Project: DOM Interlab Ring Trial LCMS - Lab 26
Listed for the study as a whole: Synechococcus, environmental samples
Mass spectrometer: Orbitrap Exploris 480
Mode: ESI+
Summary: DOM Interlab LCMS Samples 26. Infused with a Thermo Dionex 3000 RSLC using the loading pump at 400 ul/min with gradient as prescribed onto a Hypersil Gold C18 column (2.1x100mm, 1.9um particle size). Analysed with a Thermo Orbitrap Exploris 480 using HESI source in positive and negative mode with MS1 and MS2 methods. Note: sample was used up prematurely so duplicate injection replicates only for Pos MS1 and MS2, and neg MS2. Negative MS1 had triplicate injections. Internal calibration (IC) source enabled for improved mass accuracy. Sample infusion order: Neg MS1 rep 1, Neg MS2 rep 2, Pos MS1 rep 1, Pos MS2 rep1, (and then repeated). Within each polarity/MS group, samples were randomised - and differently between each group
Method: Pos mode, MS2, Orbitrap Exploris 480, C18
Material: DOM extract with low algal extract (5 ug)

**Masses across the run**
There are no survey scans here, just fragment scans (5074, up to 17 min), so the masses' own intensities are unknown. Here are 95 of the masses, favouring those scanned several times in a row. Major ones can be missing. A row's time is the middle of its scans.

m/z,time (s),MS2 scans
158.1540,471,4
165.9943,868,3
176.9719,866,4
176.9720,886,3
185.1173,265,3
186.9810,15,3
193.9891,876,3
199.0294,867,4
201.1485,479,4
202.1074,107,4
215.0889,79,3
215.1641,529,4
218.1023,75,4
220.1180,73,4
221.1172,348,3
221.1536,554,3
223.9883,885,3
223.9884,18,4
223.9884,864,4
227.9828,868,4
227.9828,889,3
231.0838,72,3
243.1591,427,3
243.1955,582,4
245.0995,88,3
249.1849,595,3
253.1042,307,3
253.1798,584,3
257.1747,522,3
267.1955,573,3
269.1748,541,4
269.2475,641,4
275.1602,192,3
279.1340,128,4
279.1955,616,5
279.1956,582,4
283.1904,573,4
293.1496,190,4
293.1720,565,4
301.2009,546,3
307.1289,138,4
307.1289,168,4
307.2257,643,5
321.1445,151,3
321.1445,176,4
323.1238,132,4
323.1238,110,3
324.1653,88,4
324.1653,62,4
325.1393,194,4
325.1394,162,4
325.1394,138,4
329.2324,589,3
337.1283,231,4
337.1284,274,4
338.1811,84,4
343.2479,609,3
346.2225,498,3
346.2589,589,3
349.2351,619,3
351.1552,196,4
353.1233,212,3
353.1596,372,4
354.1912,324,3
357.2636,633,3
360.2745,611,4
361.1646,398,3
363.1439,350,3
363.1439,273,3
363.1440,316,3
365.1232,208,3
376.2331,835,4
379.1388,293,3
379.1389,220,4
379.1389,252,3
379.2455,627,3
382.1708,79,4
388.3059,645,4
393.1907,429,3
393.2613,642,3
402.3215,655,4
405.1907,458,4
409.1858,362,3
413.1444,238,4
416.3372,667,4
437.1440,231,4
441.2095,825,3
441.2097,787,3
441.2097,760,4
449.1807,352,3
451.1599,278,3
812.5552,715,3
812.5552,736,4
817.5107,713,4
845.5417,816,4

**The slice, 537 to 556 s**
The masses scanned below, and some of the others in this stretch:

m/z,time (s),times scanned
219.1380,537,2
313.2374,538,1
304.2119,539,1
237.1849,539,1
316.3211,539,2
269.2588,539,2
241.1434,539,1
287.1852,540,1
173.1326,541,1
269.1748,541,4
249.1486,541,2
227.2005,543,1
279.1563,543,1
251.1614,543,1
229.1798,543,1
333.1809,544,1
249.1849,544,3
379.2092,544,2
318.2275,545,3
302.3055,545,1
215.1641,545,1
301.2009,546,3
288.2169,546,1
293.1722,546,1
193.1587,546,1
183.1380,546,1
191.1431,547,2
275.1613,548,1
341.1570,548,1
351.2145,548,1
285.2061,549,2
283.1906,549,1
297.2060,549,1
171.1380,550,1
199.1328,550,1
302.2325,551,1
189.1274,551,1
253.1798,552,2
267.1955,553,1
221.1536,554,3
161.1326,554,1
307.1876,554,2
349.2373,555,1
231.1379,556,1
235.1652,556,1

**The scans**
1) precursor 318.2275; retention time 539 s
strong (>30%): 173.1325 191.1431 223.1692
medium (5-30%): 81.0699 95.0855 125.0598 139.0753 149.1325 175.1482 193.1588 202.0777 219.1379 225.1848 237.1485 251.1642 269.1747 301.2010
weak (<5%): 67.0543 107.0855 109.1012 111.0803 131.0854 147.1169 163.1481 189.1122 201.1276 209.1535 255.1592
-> Ion formula C16H32NO5+; adduct and structure open. Confidence 1.00.
Peak assignments: 301.2010 C16H29O5+ loss of NH3; 269.1747 C15H25O4+; 251.1642 C15H23O3+; 237.1485 C14H21O3+; 225.1848 C14H25O2+ loss of C2H7NO3; 223.1692 C14H23O2+; 219.1379 C14H19O2+; 193.1588 C13H21O+; 191.1431 C13H19O+; 175.1482 C13H19+; 173.1325 C13H17+; 163.1481 C12H19+; 149.1325 C11H17+; 139.0753 C8H11O2+; 125.0598 C7H9O2+; 95.0855 C7H11+; 81.0699 C6H9+

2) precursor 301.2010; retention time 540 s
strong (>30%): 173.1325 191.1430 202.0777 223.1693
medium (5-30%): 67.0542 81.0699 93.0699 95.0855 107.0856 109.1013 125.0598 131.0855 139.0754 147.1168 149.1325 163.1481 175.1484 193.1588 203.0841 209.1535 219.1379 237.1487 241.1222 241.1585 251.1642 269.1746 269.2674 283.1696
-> Ion C16H29O5+, likely [M+H]+ of C16H28O5; structure open. Confidence 0.94.
Peak assignments: 269.1746 C15H25O4+ loss of CH4O; 251.1642 C15H23O3+; 237.1487 C14H21O3+; 223.1693 C14H23O2+ loss of C2H6O3; 219.1379 C14H19O2+; 209.1535 C13H21O2+ loss of C3H8O3; 193.1588 C13H21O+ loss of C3H8O4; 191.1430 C13H19O+; 175.1484 C13H19+; 173.1325 C13H17+; 163.1481 C12H19+ loss of C4H10O5; 149.1325 C11H17+ loss of C5H12O5; 147.1168 C11H15+; 139.0754 C8H11O2+ loss of C8H18O3; 131.0855 C10H11+; 125.0598 C7H9O2+ loss of C9H20O3; 109.1013 C8H13+ loss of C8H16O5; 107.0856 C8H11+ loss of C8H18O5; 95.0855 C7H11+; 93.0699 C7H9+; 81.0699 C6H9+; 67.0542 C5H7+

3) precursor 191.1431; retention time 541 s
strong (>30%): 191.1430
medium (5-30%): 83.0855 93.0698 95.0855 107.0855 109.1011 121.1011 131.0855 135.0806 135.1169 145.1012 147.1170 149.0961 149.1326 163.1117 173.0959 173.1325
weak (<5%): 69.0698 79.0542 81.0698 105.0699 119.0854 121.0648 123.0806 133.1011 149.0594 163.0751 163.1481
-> Ion formula C13H19O+; adduct and structure open. Confidence 1.00.
Peak assignments: 191.1430 precursor; 173.1325 C13H17+ loss of H2O; 163.1481 C12H19+ loss of CO; 163.1117 C11H15O+ loss of C2H4; 149.1326 C11H17+ loss of C2H2O; 149.0961 C10H13O+ loss of C3H6; 147.1170 C11H15+ loss of C2H4O; 145.1012 C11H13+ loss of C2H6O; 135.1169 C10H15+ loss of C3H4O; 135.0806 C9H11O+ loss of C4H8; 133.1011 C10H13+ loss of C3H6O; 131.0855 C10H11+ loss of C3H8O; 121.1011 C9H13+ loss of C4H6O; 121.0648 C8H9O+ loss of C5H10; 119.0854 C9H11+ loss of C4H8O; 109.1011 C8H13+ loss of C5H6O; 107.0855 C8H11+ loss of C5H8O; 105.0699 C8H9+ loss of C5H10O; 95.0855 C7H11+ loss of C6H8O; 93.0698 C7H9+ loss of C6H10O; 83.0855 C6H11+ loss of C7H8O; 81.0698 C6H9+ loss of C7H10O; 79.0542 C6H7+ loss of C7H12O; 69.0698 C5H9+ loss of C8H10O

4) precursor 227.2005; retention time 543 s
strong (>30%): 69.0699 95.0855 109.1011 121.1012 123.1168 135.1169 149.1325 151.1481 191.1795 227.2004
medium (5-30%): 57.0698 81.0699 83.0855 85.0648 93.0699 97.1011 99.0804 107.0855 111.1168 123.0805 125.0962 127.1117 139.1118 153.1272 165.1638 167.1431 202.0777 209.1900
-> Ion C14H27O2+, likely [M+H]+ of C14H26O2; structure open. Confidence 0.96.
Peak assignments: 227.2004 precursor; 209.1900 C14H25O+ loss of H2O; 191.1795 C14H23+ loss of 2 H2O; 167.1431 C11H19O+ loss of C3H8O; 165.1638 C12H21+ loss of C2H6O2; 153.1272 C10H17O+ loss of C4H10O; 151.1481 C11H19+ loss of C3H8O2; 149.1325 C11H17+; 139.1118 C9H15O+ loss of C5H12O; 127.1117 C8H15O+ loss of C6H12O; 125.0962 C8H13O+ loss of C6H14O; 123.1168 C9H15+ loss of C5H12O2; 121.1012 C9H13+; 111.1168 C8H15+ loss of C6H12O2; 109.1011 C8H13+ loss of C6H14O2; 107.0855 C8H11+; 99.0804 C6H11O+ loss of C8H16O; 97.1011 C7H13+ loss of C7H14O2; 95.0855 C7H11+ loss of C7H16O2; 93.0699 C7H9+; 85.0648 C5H9O+ loss of C9H18O; 83.0855 C6H11+ loss of C8H16O2; 81.0699 C6H9+ loss of C8H18O2; 69.0699 C5H9+ loss of C9H18O2; 57.0698 C4H9+ loss of C10H18O2

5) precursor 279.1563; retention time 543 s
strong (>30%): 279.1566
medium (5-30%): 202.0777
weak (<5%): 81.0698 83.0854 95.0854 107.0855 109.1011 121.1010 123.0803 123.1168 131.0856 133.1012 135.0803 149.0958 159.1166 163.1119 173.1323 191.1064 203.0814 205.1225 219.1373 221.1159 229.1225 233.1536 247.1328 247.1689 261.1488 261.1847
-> Ion formula C14H24NaO4+; adduct and structure open. This ion alone may not settle the call.

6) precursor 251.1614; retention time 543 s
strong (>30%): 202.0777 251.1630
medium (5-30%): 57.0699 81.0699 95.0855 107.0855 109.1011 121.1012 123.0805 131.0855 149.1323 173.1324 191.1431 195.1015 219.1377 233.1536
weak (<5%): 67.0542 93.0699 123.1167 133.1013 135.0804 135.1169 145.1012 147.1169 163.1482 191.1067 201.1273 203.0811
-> Ion C13H24NaO3+, likely [M+Na]+ of C13H24O3; structure open. This ion alone may not settle the call. Confidence 0.87.
Peak assignments: 251.1630 precursor; 191.1431 C13H19O+; 173.1324 C13H17+; 163.1482 C12H19+; 149.1323 C11H17+; 147.1169 C11H15+; 145.1012 C11H13+; 135.1169 C10H15+; 135.0804 C9H11O+; 133.1013 C10H13+; 131.0855 C10H11+; 123.1167 C9H15+ loss of C4H9NaO3; 121.1012 C9H13+; 109.1011 C8H13+ loss of C5H11NaO3; 107.0855 C8H11+; 95.0855 C7H11+ loss of C6H13NaO3; 93.0699 C7H9+; 81.0699 C6H9+ loss of C7H15NaO3; 67.0542 C5H7+ loss of C8H17NaO3; 57.0699 C4H9+ loss of C9H15NaO3

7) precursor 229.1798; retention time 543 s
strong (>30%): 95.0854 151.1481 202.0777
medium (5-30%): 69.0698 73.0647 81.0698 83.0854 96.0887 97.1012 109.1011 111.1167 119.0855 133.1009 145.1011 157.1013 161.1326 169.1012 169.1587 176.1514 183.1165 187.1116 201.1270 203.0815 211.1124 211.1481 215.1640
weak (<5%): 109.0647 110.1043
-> Appears at about the same time as scan 6, and the two masses fit one molecule, C13H24O3, as [M+Na]+ there and [M+H]+ here. That would make the ion C13H25O3+.
Peak assignments: 215.1640 C12H23O3+ loss of CH2; 169.1587 C11H21O+ loss of C2H4O2; 161.1326 C12H17+; 151.1481 C11H19+ loss of C2H6O3; 145.1011 C11H13+; 133.1009 C10H13+; 119.0855 C9H11+; 111.1167 C8H15+ loss of C5H10O3; 109.1011 C8H13+ loss of C5H12O3; 109.0647 C7H9O+; 97.1012 C7H13+ loss of C6H12O3; 95.0854 C7H11+ loss of C6H14O3; 83.0854 C6H11+ loss of C7H14O3; 81.0698 C6H9+ loss of C7H16O3; 73.0647 C4H9O+ loss of C9H16O2; 69.0698 C5H9+ loss of C8H16O3

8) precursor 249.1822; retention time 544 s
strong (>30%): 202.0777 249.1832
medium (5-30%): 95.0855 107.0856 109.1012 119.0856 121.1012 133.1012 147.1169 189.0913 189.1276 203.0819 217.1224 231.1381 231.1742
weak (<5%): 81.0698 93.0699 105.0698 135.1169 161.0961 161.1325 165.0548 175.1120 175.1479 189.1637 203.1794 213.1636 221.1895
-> Best ion formula, uncertain: C14H26NaO2+. This scan alone may not settle the call.

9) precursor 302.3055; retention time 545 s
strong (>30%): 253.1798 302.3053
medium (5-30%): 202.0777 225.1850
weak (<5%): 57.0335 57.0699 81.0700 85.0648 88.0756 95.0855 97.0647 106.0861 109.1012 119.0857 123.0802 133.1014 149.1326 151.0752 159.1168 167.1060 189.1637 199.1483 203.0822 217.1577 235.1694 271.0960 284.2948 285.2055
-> Best ion formula, uncertain: C18H40NO2+.

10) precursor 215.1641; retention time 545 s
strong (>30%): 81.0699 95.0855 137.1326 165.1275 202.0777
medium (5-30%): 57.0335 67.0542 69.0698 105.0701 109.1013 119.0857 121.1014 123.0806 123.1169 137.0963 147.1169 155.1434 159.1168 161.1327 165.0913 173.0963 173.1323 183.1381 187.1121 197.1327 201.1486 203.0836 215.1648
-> Ion C12H23O3+, likely [M+H]+ of C12H22O3; structure open. Confidence 0.95.
Peak assignments: 215.1648 precursor; 201.1486 C11H21O3+ loss of CH2; 183.1381 C11H19O2+ loss of CH4O; 165.1275 C11H17O+; 161.1327 C12H17+ loss of 3 H2O; 155.1434 C10H19O+ loss of C2H4O2; 147.1169 C11H15+; 137.1326 C10H17+ loss of C2H6O3; 137.0963 C9H13O+; 123.1169 C9H15+ loss of C3H8O3; 121.1014 C9H13+; 119.0857 C9H11+; 109.1013 C8H13+ loss of C4H10O3; 105.0701 C8H9+; 95.0855 C7H11+ loss of C5H12O3; 81.0699 C6H9+ loss of C6H14O3; 69.0698 C5H9+ loss of C7H14O3; 67.0542 C5H7+ loss of C7H16O3; 57.0335 C3H5O+ loss of C9H18O2

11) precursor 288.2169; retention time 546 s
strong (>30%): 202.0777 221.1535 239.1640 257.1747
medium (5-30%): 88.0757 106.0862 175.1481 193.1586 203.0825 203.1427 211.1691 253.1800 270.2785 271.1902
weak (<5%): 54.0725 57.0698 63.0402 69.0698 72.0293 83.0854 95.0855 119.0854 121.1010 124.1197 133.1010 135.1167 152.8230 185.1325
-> Ion C15H30NO4+, likely [M+NH4]+ of C15H26O4; structure open. Confidence 0.97.
Peak assignments: 271.1902 C15H27O4+ loss of NH3; 257.1747 C14H25O4+ loss of CH5N; 253.1800 C15H25O3+ loss of H2O + NH3; 239.1640 C14H23O3+; 221.1535 C14H21O2+; 211.1691 C13H23O2+ loss of C2H7NO2; 203.1427 C14H19O+; 193.1586 C13H21O+; 185.1325 C14H17+; 175.1481 C13H19+; 133.1010 C10H13+; 119.0854 C9H11+; 95.0855 C7H11+ loss of C8H19NO4; 83.0854 C6H11+
Possible structures for C15H26O4 [M+NH4]+ (probability): methyl 9-(4-methyl-5-oxooxolan-2-yl)nonanoate, COC(=O)CCCCCCCCC1CC(C)C(=O)O1 (0.17); something else (0.83)

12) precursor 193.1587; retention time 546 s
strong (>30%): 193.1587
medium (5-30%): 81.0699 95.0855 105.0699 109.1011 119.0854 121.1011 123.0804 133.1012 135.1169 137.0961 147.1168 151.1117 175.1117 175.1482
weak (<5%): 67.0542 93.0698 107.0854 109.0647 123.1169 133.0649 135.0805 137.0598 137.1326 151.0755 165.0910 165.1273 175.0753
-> Ion formula C13H21O+; adduct and structure open. Confidence 1.00.
Peak assignments: 193.1587 precursor; 175.1482 C13H19+ loss of H2O; 165.1273 C11H17O+ loss of C2H4; 151.1117 C10H15O+ loss of C3H6; 147.1168 C11H15+ loss of C2H6O; 137.1326 C10H17+ loss of C3H4O; 137.0961 C9H13O+ loss of C4H8; 135.1169 C10H15+ loss of C3H6O; 135.0805 C9H11O+ loss of C4H10; 133.1012 C10H13+ loss of C3H8O; 123.1169 C9H15+ loss of C4H6O; 121.1011 C9H13+ loss of C4H8O; 119.0854 C9H11+ loss of C4H10O; 109.1011 C8H13+ loss of C5H8O; 109.0647 C7H9O+ loss of C6H12; 107.0854 C8H11+ loss of C5H10O; 105.0699 C8H9+ loss of C5H12O; 95.0855 C7H11+ loss of C6H10O; 93.0698 C7H9+ loss of C6H12O; 81.0699 C6H9+ loss of C7H12O; 67.0542 C5H7+ loss of C8H14O

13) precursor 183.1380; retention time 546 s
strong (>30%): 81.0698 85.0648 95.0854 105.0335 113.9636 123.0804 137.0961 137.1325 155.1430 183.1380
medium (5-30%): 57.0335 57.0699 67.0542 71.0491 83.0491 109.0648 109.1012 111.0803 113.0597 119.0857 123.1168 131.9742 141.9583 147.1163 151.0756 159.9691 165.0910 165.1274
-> Ion formula C11H19O2+; adduct and structure open. Confidence 0.99.
Peak assignments: 183.1380 precursor; 165.1274 C11H17O+ loss of H2O; 155.1430 C10H19O+ loss of CO; 147.1163 C11H15+ loss of 2 H2O; 137.1325 C10H17+ loss of CH2O2; 137.0961 C9H13O+ loss of C2H6O; 123.1168 C9H15+ loss of C2H4O2; 119.0857 C9H11+; 113.0597 C6H9O2+ loss of C5H10; 111.0803 C7H11O+ loss of C4H8O; 109.1012 C8H13+ loss of C3H6O2; 109.0648 C7H9O+ loss of C4H10O; 95.0854 C7H11+ loss of C4H8O2; 85.0648 C5H9O+ loss of C6H10O; 83.0491 C5H7O+ loss of C6H12O; 81.0698 C6H9+ loss of C5H10O2; 71.0491 C4H7O+ loss of C7H12O; 67.0542 C5H7+ loss of C6H12O2; 57.0699 C4H9+ loss of C7H10O2; 57.0335 C3H5O+ loss of C8H14O

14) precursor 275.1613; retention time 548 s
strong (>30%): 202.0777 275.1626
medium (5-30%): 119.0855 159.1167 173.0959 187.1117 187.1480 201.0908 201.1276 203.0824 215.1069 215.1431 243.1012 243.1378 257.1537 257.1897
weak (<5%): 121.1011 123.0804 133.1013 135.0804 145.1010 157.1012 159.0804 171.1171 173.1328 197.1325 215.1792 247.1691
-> Best ion formula, uncertain: C15H24NaO3+. This ion alone may not settle the call.

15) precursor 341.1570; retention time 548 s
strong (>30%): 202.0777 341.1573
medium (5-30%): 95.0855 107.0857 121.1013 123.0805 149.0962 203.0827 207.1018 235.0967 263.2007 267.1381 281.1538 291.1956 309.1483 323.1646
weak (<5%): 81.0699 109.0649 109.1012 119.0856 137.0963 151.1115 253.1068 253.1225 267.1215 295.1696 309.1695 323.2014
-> Best ion formula, uncertain: C15H26NaO7+. The call may need more than this one scan.

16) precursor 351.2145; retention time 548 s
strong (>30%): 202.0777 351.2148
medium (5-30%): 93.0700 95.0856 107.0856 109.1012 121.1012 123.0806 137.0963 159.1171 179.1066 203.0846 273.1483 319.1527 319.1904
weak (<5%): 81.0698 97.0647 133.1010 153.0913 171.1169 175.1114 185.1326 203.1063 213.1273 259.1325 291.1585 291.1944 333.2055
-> Best ion formula, uncertain: C18H32NaO5+.

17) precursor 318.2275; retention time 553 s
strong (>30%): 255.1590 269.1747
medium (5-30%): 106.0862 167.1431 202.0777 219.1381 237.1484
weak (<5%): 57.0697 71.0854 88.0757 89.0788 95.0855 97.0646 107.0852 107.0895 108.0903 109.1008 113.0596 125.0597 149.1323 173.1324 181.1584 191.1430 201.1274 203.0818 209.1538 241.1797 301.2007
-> This mass peaks at the same time as that of scan 2, and together they fit one molecule, C16H28O5, as [M+H]+ there and [M+NH4]+ here. That would make the ion C16H32NO5+.
Peak assignments: 269.1747 C15H25O4+; 255.1590 C14H23O4+; 237.1484 C14H21O3+; 219.1381 C14H19O2+; 209.1538 C13H21O2+; 167.1431 C11H19O+ loss of C5H13NO4
Possible structures for C16H28O5 [M+NH4]+ (probability): dimethyl 3-oxotetradecanedioate, COC(=O)CCCCCCCCCCC(=O)CC(=O)OC (0.33); something else (0.67)

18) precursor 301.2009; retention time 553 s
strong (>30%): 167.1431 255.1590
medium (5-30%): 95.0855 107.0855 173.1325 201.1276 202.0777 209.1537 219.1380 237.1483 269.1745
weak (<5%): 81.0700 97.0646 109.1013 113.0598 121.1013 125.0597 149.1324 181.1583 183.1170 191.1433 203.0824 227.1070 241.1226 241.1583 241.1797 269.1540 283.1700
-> Ion C16H29O5+, likely [M+H]+ of C16H28O5; structure open. Confidence 0.86.
Peak assignments: 269.1745 C15H25O4+ loss of CH4O; 255.1590 C14H23O4+ loss of C2H6O; 241.1797 C14H25O3+ loss of C2H4O2; 237.1483 C14H21O3+; 219.1380 C14H19O2+; 209.1537 C13H21O2+ loss of C3H8O3; 201.1276 C14H17O+; 173.1325 C13H17+; 167.1431 C11H19O+ loss of C5H10O4; 149.1324 C11H17+ loss of C5H12O5; 125.0597 C7H9O2+ loss of C9H20O3; 113.0598 C6H9O2+ loss of C10H20O3; 107.0855 C8H11+ loss of C8H18O5; 97.0646 C6H9O+; 95.0855 C7H11+

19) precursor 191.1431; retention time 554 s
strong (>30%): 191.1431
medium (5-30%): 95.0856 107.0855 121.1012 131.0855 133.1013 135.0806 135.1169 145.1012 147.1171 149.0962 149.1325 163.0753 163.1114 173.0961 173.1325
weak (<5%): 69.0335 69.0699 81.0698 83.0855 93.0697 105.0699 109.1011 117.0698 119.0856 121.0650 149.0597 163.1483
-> Ion formula C13H19O+; adduct and structure open. Confidence 1.00.
Peak assignments: 191.1431 precursor; 173.1325 C13H17+ loss of H2O; 163.1483 C12H19+ loss of CO; 163.1114 C11H15O+ loss of C2H4; 149.1325 C11H17+ loss of C2H2O; 149.0962 C10H13O+ loss of C3H6; 147.1171 C11H15+ loss of C2H4O; 145.1012 C11H13+ loss of C2H6O; 135.1169 C10H15+ loss of C3H4O; 135.0806 C9H11O+ loss of C4H8; 133.1013 C10H13+ loss of C3H6O; 131.0855 C10H11+ loss of C3H8O; 121.1012 C9H13+ loss of C4H6O; 121.0650 C8H9O+ loss of C5H10; 119.0856 C9H11+ loss of C4H8O; 117.0698 C9H9+ loss of C4H10O; 109.1011 C8H13+ loss of C5H6O; 107.0855 C8H11+ loss of C5H8O; 105.0699 C8H9+ loss of C5H10O; 95.0856 C7H11+ loss of C6H8O; 93.0697 C7H9+ loss of C6H10O; 83.0855 C6H11+ loss of C7H8O; 81.0698 C6H9+ loss of C7H10O; 69.0699 C5H9+ loss of C8H10O; 69.0335 C4H5O+ loss of C9H14

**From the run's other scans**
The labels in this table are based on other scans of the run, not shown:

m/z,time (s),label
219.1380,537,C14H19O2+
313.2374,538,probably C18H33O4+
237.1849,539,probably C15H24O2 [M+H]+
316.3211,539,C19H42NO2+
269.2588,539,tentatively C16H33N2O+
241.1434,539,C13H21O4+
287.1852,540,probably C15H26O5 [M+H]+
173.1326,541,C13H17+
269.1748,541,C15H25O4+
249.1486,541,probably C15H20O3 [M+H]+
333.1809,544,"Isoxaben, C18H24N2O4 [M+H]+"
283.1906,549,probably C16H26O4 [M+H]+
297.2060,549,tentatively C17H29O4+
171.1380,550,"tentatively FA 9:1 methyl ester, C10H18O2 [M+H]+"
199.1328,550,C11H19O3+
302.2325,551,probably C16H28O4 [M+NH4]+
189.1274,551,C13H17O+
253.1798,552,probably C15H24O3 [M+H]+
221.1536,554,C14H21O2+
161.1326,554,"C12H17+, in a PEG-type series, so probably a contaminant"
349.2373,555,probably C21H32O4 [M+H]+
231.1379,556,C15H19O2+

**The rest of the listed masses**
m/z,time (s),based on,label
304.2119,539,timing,probably [M+NH4]+ of the molecule that gives 287.1852 (C15H26O5)
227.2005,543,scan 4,probably C14H26O2 [M+H]+
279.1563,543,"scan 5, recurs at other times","probably C14H24NaO4+ (perhaps background, or a peak's tail)"
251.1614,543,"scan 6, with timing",probably [M+Na]+ of the molecule that gives 229.1798 (C13H24O3)
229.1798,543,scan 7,probably C13H24O3 [M+H]+
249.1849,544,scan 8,"tentatively C14H26NaO2+, in a PEG-type series, so probably a contaminant"
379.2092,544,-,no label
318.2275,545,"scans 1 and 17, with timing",probably [M+NH4]+ of the molecule that gives 301.2009 (C16H28O5)
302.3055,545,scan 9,tentatively C18H40NO2+
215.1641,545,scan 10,probably C12H22O3 [M+H]+
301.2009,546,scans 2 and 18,probably C16H28O5 [M+H]+
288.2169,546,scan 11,probably C15H26O4 [M+NH4]+
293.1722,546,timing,probably [M+Na]+ of the molecule that gives 288.2169 (C15H26O4)
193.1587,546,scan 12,C13H21O+
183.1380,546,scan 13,C11H19O2+
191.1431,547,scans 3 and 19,C13H19O+
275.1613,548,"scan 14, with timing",probably [M+Na]+ of the molecule that gives 253.1798 (C15H24O3)
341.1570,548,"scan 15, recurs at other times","tentatively C15H26NaO7+ (perhaps background, or a peak's tail)"
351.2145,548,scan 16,tentatively C18H32NaO5+
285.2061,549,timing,probably [M+H]+ of the molecule that gives 302.2325 (C16H28O4)
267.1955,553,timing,probably [M+H-H2O]+ of the molecule that gives 302.2325 (C16H28O4)
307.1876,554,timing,probably [M+Na]+ of the molecule that gives 302.2325 (C16H28O4)
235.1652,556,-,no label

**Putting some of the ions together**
- At 540 s, 2 masses probably come from one molecule, C15H26O5: 287.1852 [M+H]+ and 304.2119 [M+NH4]+.
- At 543 s, 2 masses probably come from one molecule, C13H24O3: 229.1798 [M+H]+ and 251.1614 [M+Na]+.
- At 546 s, 2 masses probably come from one molecule, C16H28O5: 301.2009 [M+H]+ and 318.2275 [M+NH4]+.
- At 546 s, 2 masses probably come from one molecule, C15H26O4: 288.2169 [M+NH4]+ and 293.1722 [M+Na]+.
- At 551 s, 4 masses probably come from one molecule, C16H28O4: 302.2325 [M+NH4]+, 285.2061 [M+H]+, 307.1876 [M+Na]+ and 267.1955 [M+H-H2O]+.
- At 552 s, 2 masses probably come from one molecule, C15H24O3: 253.1798 [M+H]+ and 275.1613 [M+Na]+.